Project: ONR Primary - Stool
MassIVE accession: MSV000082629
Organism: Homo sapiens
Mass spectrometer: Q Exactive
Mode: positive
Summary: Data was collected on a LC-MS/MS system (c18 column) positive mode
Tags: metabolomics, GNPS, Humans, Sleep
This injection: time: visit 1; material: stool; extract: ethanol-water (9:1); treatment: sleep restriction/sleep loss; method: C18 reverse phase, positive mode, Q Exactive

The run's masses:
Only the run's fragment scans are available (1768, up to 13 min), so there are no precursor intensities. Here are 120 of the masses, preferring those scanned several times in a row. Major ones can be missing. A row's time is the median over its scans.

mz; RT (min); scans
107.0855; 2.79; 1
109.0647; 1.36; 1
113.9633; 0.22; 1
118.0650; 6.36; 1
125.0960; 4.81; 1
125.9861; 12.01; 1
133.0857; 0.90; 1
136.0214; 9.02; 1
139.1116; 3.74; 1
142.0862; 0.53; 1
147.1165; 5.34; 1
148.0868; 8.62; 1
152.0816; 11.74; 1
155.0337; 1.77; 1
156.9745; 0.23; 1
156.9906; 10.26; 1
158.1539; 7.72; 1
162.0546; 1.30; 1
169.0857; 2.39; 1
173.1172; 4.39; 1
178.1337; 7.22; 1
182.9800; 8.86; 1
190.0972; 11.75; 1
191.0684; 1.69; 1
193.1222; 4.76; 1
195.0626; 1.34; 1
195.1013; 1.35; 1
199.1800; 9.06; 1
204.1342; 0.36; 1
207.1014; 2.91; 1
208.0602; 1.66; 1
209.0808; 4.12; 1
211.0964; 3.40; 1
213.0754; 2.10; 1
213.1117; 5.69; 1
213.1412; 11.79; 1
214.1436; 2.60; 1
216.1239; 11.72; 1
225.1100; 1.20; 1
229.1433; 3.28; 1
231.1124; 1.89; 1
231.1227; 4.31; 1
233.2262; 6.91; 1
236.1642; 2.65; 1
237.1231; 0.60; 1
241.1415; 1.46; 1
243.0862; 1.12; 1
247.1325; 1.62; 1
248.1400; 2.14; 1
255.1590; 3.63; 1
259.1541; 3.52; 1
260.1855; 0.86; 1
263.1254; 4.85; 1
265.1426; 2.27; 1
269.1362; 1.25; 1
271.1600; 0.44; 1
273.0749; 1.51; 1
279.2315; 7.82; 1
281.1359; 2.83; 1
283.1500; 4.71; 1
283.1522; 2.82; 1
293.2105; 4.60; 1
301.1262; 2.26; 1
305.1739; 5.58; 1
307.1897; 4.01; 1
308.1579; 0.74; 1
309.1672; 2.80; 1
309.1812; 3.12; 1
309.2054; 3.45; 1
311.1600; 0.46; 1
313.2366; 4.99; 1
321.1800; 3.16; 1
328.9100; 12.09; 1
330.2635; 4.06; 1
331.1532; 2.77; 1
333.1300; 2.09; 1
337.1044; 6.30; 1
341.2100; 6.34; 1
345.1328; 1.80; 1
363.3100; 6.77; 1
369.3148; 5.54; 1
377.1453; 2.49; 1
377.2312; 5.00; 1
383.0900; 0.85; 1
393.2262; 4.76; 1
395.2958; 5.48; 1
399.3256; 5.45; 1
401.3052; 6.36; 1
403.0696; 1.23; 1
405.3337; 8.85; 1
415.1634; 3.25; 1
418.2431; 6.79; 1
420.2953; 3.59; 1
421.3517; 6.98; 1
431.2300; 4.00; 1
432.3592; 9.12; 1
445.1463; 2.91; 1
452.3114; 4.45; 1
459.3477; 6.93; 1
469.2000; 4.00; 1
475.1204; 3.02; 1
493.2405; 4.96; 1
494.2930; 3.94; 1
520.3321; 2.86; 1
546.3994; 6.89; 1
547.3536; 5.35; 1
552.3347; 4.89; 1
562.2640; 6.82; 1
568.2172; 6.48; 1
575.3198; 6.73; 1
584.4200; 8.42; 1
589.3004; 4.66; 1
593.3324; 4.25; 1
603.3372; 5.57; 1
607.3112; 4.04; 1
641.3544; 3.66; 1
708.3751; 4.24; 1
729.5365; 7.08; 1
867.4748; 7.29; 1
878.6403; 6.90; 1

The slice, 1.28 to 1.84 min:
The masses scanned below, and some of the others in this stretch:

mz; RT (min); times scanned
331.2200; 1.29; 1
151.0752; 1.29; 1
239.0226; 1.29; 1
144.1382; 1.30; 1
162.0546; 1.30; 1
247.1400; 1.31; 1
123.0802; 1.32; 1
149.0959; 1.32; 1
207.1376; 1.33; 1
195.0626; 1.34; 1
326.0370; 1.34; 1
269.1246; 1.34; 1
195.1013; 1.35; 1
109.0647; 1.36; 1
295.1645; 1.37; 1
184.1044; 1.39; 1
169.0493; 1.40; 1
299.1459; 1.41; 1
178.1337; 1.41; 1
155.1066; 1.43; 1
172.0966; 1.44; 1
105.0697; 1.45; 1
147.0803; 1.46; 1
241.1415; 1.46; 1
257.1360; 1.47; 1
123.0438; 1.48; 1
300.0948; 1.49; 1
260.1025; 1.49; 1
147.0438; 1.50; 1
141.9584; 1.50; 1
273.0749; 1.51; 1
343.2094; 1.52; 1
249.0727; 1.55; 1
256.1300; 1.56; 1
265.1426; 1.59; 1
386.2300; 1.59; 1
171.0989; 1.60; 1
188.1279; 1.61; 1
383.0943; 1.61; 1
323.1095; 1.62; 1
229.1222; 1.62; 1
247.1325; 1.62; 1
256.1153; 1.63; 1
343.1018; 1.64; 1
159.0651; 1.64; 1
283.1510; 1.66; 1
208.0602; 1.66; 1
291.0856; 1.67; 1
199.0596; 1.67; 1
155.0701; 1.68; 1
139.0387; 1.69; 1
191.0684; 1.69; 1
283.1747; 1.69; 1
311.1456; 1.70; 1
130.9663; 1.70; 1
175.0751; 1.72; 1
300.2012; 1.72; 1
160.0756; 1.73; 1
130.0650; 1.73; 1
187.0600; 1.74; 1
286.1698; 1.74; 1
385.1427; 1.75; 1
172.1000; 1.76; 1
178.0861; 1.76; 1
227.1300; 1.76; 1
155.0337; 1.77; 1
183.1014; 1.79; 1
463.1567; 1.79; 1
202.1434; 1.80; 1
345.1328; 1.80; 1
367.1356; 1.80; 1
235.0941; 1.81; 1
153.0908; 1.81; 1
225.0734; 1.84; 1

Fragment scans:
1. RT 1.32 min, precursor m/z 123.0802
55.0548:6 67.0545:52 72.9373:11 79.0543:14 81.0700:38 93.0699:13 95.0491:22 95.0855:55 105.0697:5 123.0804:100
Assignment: Fragments: 95.0855 C7H11+, 95.0491 C6H7O+, 93.0699 C7H9+, 81.0700 C6H9+, 79.0543 C6H7+, 67.0545 C5H7+. The ion is C8H11O+.

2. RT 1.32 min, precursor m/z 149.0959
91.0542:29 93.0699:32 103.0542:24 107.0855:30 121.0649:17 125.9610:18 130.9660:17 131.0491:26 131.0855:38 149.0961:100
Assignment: Fragment formulas: 131.0855 C10H11+, 107.0855 C8H11+, 93.0699 C7H9+, 91.0542 C7H7+. The ion is C10H13O+.

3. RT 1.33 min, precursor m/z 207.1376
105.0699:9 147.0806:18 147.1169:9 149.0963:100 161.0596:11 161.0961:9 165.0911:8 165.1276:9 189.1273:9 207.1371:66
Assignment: Fragment formulas: 149.0963 C10H13O+, 147.1169 C11H15+, 147.0806 C10H11O+. The ion is C13H19O2+.

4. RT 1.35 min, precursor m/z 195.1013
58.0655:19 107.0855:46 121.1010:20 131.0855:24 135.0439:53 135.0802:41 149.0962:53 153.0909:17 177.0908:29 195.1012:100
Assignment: Mass differences fit H2O to 177.0908, CH2O2 to 149.0962, C2H4O2 to 135.0802, CH2O2 + H2O to 131.0855. Assigned product ions: 149.0962 C10H13O+, 135.0439 C8H7O2+, 107.0855 C8H11+. Ion C11H15O3+, likely [M+H]+ of C11H14O3; structure open.
Possible structures for C11H14O3 [M+H]+ (probability):
- Galiellalactone, CC1C=C2C(=O)OC3CCC(C1)C23O: 0.19
- Dehydrololiolide, (R)-, CC1(C)CC(=O)CC2(C)OC(=O)C=C12: 0.06
- 4a,5-dimethyl-4,5,6,7-tetrahydroisochromene-1,3-dione, CC1CCC=C2C(=O)OC(=O)CC21C: 0.04
- 8-methyl-2-oxatricyclo[6.3.0.01,5]undecane-3,9-dione, CC12CCC3CC(=O)OC31CCC2=O: 0.03
- something else: 0.68

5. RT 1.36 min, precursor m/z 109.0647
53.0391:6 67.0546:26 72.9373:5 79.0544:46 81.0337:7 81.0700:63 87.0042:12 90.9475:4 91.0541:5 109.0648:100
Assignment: Fragments: 81.0700 C6H9+, 79.0544 C6H7+, 67.0546 C5H7+. The ion is C7H9O+.

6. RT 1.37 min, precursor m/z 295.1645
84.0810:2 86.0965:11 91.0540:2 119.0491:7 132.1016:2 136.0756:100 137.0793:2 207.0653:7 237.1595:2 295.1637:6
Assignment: Characteristic ions: 136.0756 tyrosine immonium, 91.0540 benzyl/tropylium, 86.0965 leucine/isoleucine immonium. H-Tyr-Leu-OH, C15H22N2O4, [M+H]+, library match (level 2). SMILES CC(C)CC(NC(=O)C(N)Cc1ccc(O)cc1)C(=O)O Ambiguous: H-Tyr-Ile-OH (CCC(C)C(NC(=O)C(N)Cc1ccc(O)cc1)C(=O)O) fits too.

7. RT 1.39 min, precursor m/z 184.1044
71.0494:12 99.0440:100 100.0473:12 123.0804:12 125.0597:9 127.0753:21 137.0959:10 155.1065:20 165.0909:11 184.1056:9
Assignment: The ion is C10H15O3+. The selected precursor is its M+1 isotope peak.

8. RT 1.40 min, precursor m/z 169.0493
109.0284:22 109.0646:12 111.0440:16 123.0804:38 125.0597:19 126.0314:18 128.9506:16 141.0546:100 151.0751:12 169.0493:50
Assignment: Peaks explained: 141.0546 C7H9O3+, 125.0597 C7H9O2+, 111.0440 C6H7O2+, 109.0284 C6H5O2+. Ion C8H9O4+, likely [M+H]+ of C8H8O4; structure open.
Possible structures for C8H8O4 [M+H]+ (probability):
- 2,6-Dimethoxyquinone, COC1=CC(=O)C=C(OC)C1=O: 0.18
- 2,5-Dimethoxy-1,4-benzoquinone, COC1=CC(=O)C(OC)=CC1=O: 0.14
- 4,5-dimethoxycyclohexa-3,5-diene-1,2-dione, COC1=CC(=O)C(=O)C=C1OC: 0.05
- 3,5-dimethoxycyclohexa-3,5-diene-1,2-dione, COC1=CC(=O)C(=O)C(OC)=C1: 0.04
- something else: 0.59

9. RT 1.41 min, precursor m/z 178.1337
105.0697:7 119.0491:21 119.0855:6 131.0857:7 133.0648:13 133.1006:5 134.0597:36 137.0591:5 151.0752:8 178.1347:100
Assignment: Ion formula probably C10H16N3+. A better scan would help confirm this.

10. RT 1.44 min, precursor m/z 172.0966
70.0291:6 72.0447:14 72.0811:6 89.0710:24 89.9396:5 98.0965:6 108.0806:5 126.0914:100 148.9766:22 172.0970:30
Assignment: Assigned ions: 126.0914 C7H12NO+, 98.0965 C6H12N+, 72.0811 C4H10N+, 72.0447 C3H6NO+. The ion is C8H14NO3+.

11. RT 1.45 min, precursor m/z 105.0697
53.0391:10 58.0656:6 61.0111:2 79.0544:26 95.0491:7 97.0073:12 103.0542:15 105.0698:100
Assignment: Peaks explained: 79.0544 C6H7+, 53.0391 C4H5+. The ion is C8H9+.

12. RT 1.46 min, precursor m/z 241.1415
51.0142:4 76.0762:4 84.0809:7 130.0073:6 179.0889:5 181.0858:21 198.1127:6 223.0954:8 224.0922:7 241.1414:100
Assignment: Low-mass fragments fit 84.0809 C5H10N+, 76.0762 C3H10NO+.

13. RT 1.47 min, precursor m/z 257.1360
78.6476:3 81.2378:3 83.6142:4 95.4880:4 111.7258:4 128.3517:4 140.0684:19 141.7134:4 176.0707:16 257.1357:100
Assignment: The ion is C11H22NaO5+. A better scan would help confirm this.

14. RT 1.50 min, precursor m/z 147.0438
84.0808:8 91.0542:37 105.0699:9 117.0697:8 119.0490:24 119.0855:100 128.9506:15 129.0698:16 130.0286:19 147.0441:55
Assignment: Mass differences fit CO to 119.0490. Peaks explained: 119.0490 C8H7O+, 91.0542 C7H7+. The ion is C9H7O2+.

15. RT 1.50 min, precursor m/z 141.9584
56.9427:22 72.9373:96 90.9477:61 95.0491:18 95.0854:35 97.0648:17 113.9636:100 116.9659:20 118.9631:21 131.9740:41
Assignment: Reads as inorganic or metal-containing ion.

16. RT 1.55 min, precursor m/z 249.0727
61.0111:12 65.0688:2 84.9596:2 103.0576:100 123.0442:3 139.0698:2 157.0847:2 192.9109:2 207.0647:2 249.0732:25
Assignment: Ion formula probably C11H14NaO5+. Another ion of the same compound would help confirm this. Much of the strong signal is not assigned to this ion.

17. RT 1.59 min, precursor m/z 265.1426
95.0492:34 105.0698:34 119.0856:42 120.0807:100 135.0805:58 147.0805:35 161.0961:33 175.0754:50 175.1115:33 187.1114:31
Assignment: Mass differences fit C6H10O4 to 119.0856. Low-mass fragments fit 135.0805 C9H11O+, 120.0807 C8H10N+, 119.0856 C9H11+, 105.0698 C8H9+, 95.0492 C6H7O+.

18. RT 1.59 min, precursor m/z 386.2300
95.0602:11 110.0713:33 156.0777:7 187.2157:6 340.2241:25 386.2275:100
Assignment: Mass differences fit CH2O2 to 340.2241. Low-mass fragments fit 110.0713 C5H8N3+, 95.0602 C5H7N2+.

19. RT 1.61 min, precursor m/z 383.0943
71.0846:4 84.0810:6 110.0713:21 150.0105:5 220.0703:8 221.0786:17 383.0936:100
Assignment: Low-mass fragments fit 110.0713 C5H8N3+, 84.0810 C5H10N+.

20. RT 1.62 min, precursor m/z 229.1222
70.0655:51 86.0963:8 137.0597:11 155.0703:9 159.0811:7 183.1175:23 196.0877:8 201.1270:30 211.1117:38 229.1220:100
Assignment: Mass differences fit H2O to 211.1117, CO to 201.1270, CH2O2 to 183.1175. Low-mass fragments fit 86.0963 C5H12N+, 70.0655 C4H8N+.

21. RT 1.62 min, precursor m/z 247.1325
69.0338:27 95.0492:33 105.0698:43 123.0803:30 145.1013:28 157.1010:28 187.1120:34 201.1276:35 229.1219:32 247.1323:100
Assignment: Mass differences fit H2O to 229.1219, CH2O2 to 201.1276, C2H4O2 to 187.1120. Low-mass fragments fit 157.1010 C12H13+, 145.1013 C11H13+, 123.0803 C8H11O+, 105.0698 C8H9+, 95.0492 C6H7O+.

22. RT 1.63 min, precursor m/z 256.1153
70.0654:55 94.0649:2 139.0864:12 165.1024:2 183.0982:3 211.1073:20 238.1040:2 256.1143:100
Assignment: Ion formula probably C10H19NNaO5+.

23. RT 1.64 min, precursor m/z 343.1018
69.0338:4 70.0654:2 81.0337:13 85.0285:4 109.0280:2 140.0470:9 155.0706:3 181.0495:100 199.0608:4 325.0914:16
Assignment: Mass differences fit H2O to 325.0914, C6H10O5 to 181.0495. Fragment formulas: 325.0914 C15H17O8+, 181.0495 C9H9O4+, 81.0337 C5H5O+. [M+H-H2O]+ of C15H20O10; a weak lead is COc1cc(C(=O)OCC2OC(O)C(O)C(O)C2O)cc(OC)c1O or something close to it.

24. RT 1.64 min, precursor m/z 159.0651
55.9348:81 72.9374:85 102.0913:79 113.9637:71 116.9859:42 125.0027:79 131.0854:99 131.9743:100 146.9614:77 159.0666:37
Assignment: Ion formula probably C7H11O4+. Another ion of the same compound would help confirm this. Much of the strong signal is not assigned to this ion.

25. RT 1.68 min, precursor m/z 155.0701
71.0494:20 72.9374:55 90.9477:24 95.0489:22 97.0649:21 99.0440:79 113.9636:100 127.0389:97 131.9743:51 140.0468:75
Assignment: Mass differences fit C2H4 to 127.0389, C2H4O2 to 95.0489. Fragments: 127.0389 C6H7O3+, 99.0440 C5H7O2+, 97.0649 C6H9O+, 95.0489 C6H7O+. Ion C8H11O3+, likely [M+H]+ of C8H10O3; structure open.

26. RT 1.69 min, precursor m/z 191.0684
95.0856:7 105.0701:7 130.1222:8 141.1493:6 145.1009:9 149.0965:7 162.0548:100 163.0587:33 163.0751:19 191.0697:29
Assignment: Low-mass fragments fit 105.0701 C8H9+, 95.0856 C7H11+.

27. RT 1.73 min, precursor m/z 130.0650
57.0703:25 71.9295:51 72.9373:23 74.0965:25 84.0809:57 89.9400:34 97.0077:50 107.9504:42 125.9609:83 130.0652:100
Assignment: Ion formula probably C9H8N+. Much of the strong signal is not assigned to this ion.

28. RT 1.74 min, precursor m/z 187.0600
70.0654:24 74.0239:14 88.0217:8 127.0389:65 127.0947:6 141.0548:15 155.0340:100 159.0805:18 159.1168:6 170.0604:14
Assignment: Mass differences fit CH4O to 155.0340, CH2O2 to 141.0548, C2H4O2 to 127.0389. Low-mass fragments fit 155.0340 C7H7O4+, 141.0548 C7H9O3+, 127.0389 C6H7O3+.

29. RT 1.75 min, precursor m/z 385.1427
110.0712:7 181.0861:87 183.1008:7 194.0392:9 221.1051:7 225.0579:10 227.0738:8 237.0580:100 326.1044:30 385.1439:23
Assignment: Assigned ions: 237.0580 C12H13O3S+, 227.0738 C11H15O3S+, 225.0579 C11H13O3S+, 181.0861 C10H13O3+. Ion C17H25N2O6S+, likely [M+H]+ of C17H24N2O6S; structure open.

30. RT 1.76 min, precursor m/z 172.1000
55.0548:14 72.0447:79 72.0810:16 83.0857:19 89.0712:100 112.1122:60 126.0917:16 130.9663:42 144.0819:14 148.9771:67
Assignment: No annotation.

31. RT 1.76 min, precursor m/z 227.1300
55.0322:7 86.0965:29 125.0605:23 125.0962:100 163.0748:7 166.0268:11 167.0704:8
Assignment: Low-mass fragments fit 86.0965 C5H12N+.

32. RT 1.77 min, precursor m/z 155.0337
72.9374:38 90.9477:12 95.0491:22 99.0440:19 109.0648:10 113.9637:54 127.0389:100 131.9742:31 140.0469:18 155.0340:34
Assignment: Mass differences fit CO to 127.0389. Fragment formulas: 127.0389 C6H7O3+, 99.0440 C5H7O2+. Ion C7H7O4+, likely [M+H]+ of C7H6O4; structure open.

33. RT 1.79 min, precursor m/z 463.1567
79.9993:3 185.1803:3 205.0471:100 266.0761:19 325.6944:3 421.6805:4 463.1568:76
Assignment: Ion formula probably C21H28NaO10+.

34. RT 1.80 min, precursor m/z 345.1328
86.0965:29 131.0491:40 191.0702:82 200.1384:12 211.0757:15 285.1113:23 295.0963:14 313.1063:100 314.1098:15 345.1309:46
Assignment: Mass differences fit CH4O to 313.1063, C2H4O2 to 285.1113. Low-mass fragments fit 86.0965 C5H12N+.

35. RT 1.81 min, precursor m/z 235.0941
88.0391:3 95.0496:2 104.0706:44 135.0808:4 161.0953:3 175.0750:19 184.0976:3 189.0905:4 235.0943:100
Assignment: Low-mass fragments fit 135.0808 C9H11O+, 104.0706 C4H10NO2+, 95.0496 C6H7O+, 88.0391 C3H6NO2+.

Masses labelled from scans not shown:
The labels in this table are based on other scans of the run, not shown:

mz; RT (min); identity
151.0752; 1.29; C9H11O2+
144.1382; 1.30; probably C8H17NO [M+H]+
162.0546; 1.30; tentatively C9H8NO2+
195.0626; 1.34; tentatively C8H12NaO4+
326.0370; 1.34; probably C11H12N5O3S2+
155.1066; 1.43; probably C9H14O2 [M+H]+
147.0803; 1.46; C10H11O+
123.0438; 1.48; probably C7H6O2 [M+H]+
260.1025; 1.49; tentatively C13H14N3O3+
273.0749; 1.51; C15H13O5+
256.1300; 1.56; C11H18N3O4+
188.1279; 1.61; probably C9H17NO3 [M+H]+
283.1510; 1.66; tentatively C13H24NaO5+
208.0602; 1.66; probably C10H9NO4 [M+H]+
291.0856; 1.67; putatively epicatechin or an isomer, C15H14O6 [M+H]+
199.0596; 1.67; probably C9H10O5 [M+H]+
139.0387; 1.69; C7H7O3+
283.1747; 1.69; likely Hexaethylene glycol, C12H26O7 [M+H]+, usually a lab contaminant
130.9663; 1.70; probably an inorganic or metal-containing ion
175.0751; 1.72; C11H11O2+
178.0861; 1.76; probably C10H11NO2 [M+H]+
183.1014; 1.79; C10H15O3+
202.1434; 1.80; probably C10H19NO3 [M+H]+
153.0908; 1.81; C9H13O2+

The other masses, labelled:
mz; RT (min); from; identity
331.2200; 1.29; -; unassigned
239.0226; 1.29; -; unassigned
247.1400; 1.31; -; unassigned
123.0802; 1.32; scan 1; C8H11O+
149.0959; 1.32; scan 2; C10H13O+
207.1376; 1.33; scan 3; C13H19O2+
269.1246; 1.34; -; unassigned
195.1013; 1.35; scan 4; probably C11H14O3 [M+H]+
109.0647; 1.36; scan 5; C7H9O+
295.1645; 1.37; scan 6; putatively H-Tyr-Leu-OH or an isomer, C15H22N2O4 [M+H]+
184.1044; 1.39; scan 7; perhaps an isotope peak of C10H15O3+
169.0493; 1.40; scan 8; probably C8H8O4 [M+H]+
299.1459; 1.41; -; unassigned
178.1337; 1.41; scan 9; tentatively C10H16N3+
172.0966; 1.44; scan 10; C8H14NO3+
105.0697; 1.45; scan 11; probably C8H9+
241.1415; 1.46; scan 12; unassigned
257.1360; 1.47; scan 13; probably C11H22NaO5+
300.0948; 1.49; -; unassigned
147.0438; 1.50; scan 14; probably C9H7O2+
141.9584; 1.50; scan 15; probably an inorganic or metal-containing ion
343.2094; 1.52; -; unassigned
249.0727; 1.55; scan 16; tentatively C11H14NaO5+ (the spectrum may be mixed)
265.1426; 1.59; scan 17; unassigned
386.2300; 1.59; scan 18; unassigned
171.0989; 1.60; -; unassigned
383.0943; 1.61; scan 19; unassigned
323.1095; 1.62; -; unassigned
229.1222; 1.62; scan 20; unassigned
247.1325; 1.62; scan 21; unassigned
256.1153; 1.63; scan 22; tentatively C10H19NNaO5+
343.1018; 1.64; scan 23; tentatively COc1cc(C(=O)OCC2OC(O)C(O)C(O)C2O)cc(OC)c1O or an isomer, C15H20O10 [M+H-H2O]+
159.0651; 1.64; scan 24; tentatively C7H11O4+ (the spectrum may be mixed)
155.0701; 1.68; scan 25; probably C8H10O3 [M+H]+
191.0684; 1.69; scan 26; unassigned
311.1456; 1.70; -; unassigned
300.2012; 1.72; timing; probably [M+NH4]+ of the molecule that gives 283.1747 (likely Hexaethylene glycol), usually a lab contaminant
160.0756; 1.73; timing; probably [M+H-H2O]+ of the molecule that gives 178.0861 (C10H11NO2)
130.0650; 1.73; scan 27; tentatively C9H8N+ (the spectrum may be mixed)
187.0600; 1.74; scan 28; unassigned
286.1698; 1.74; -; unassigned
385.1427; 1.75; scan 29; probably C17H24N2O6S [M+H]+
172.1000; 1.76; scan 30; unassigned
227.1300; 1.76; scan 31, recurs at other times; unassigned (perhaps background, or a peak's tail)
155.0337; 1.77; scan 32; probably C7H6O4 [M+H]+
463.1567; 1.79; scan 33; tentatively C21H28NaO10+
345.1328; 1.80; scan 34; unassigned
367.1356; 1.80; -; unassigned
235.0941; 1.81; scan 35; unassigned
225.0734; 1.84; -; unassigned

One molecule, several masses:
- At 1.69 min, 2 masses probably come from one molecule, likely Hexaethylene glycol (C12H26O7), usually a lab contaminant: 283.1747 [M+H]+ and 300.2012 [M+NH4]+.
- At 1.76 min, 2 masses probably come from one molecule, C10H11NO2: 178.0861 [M+H]+ and 160.0756 [M+H-H2O]+.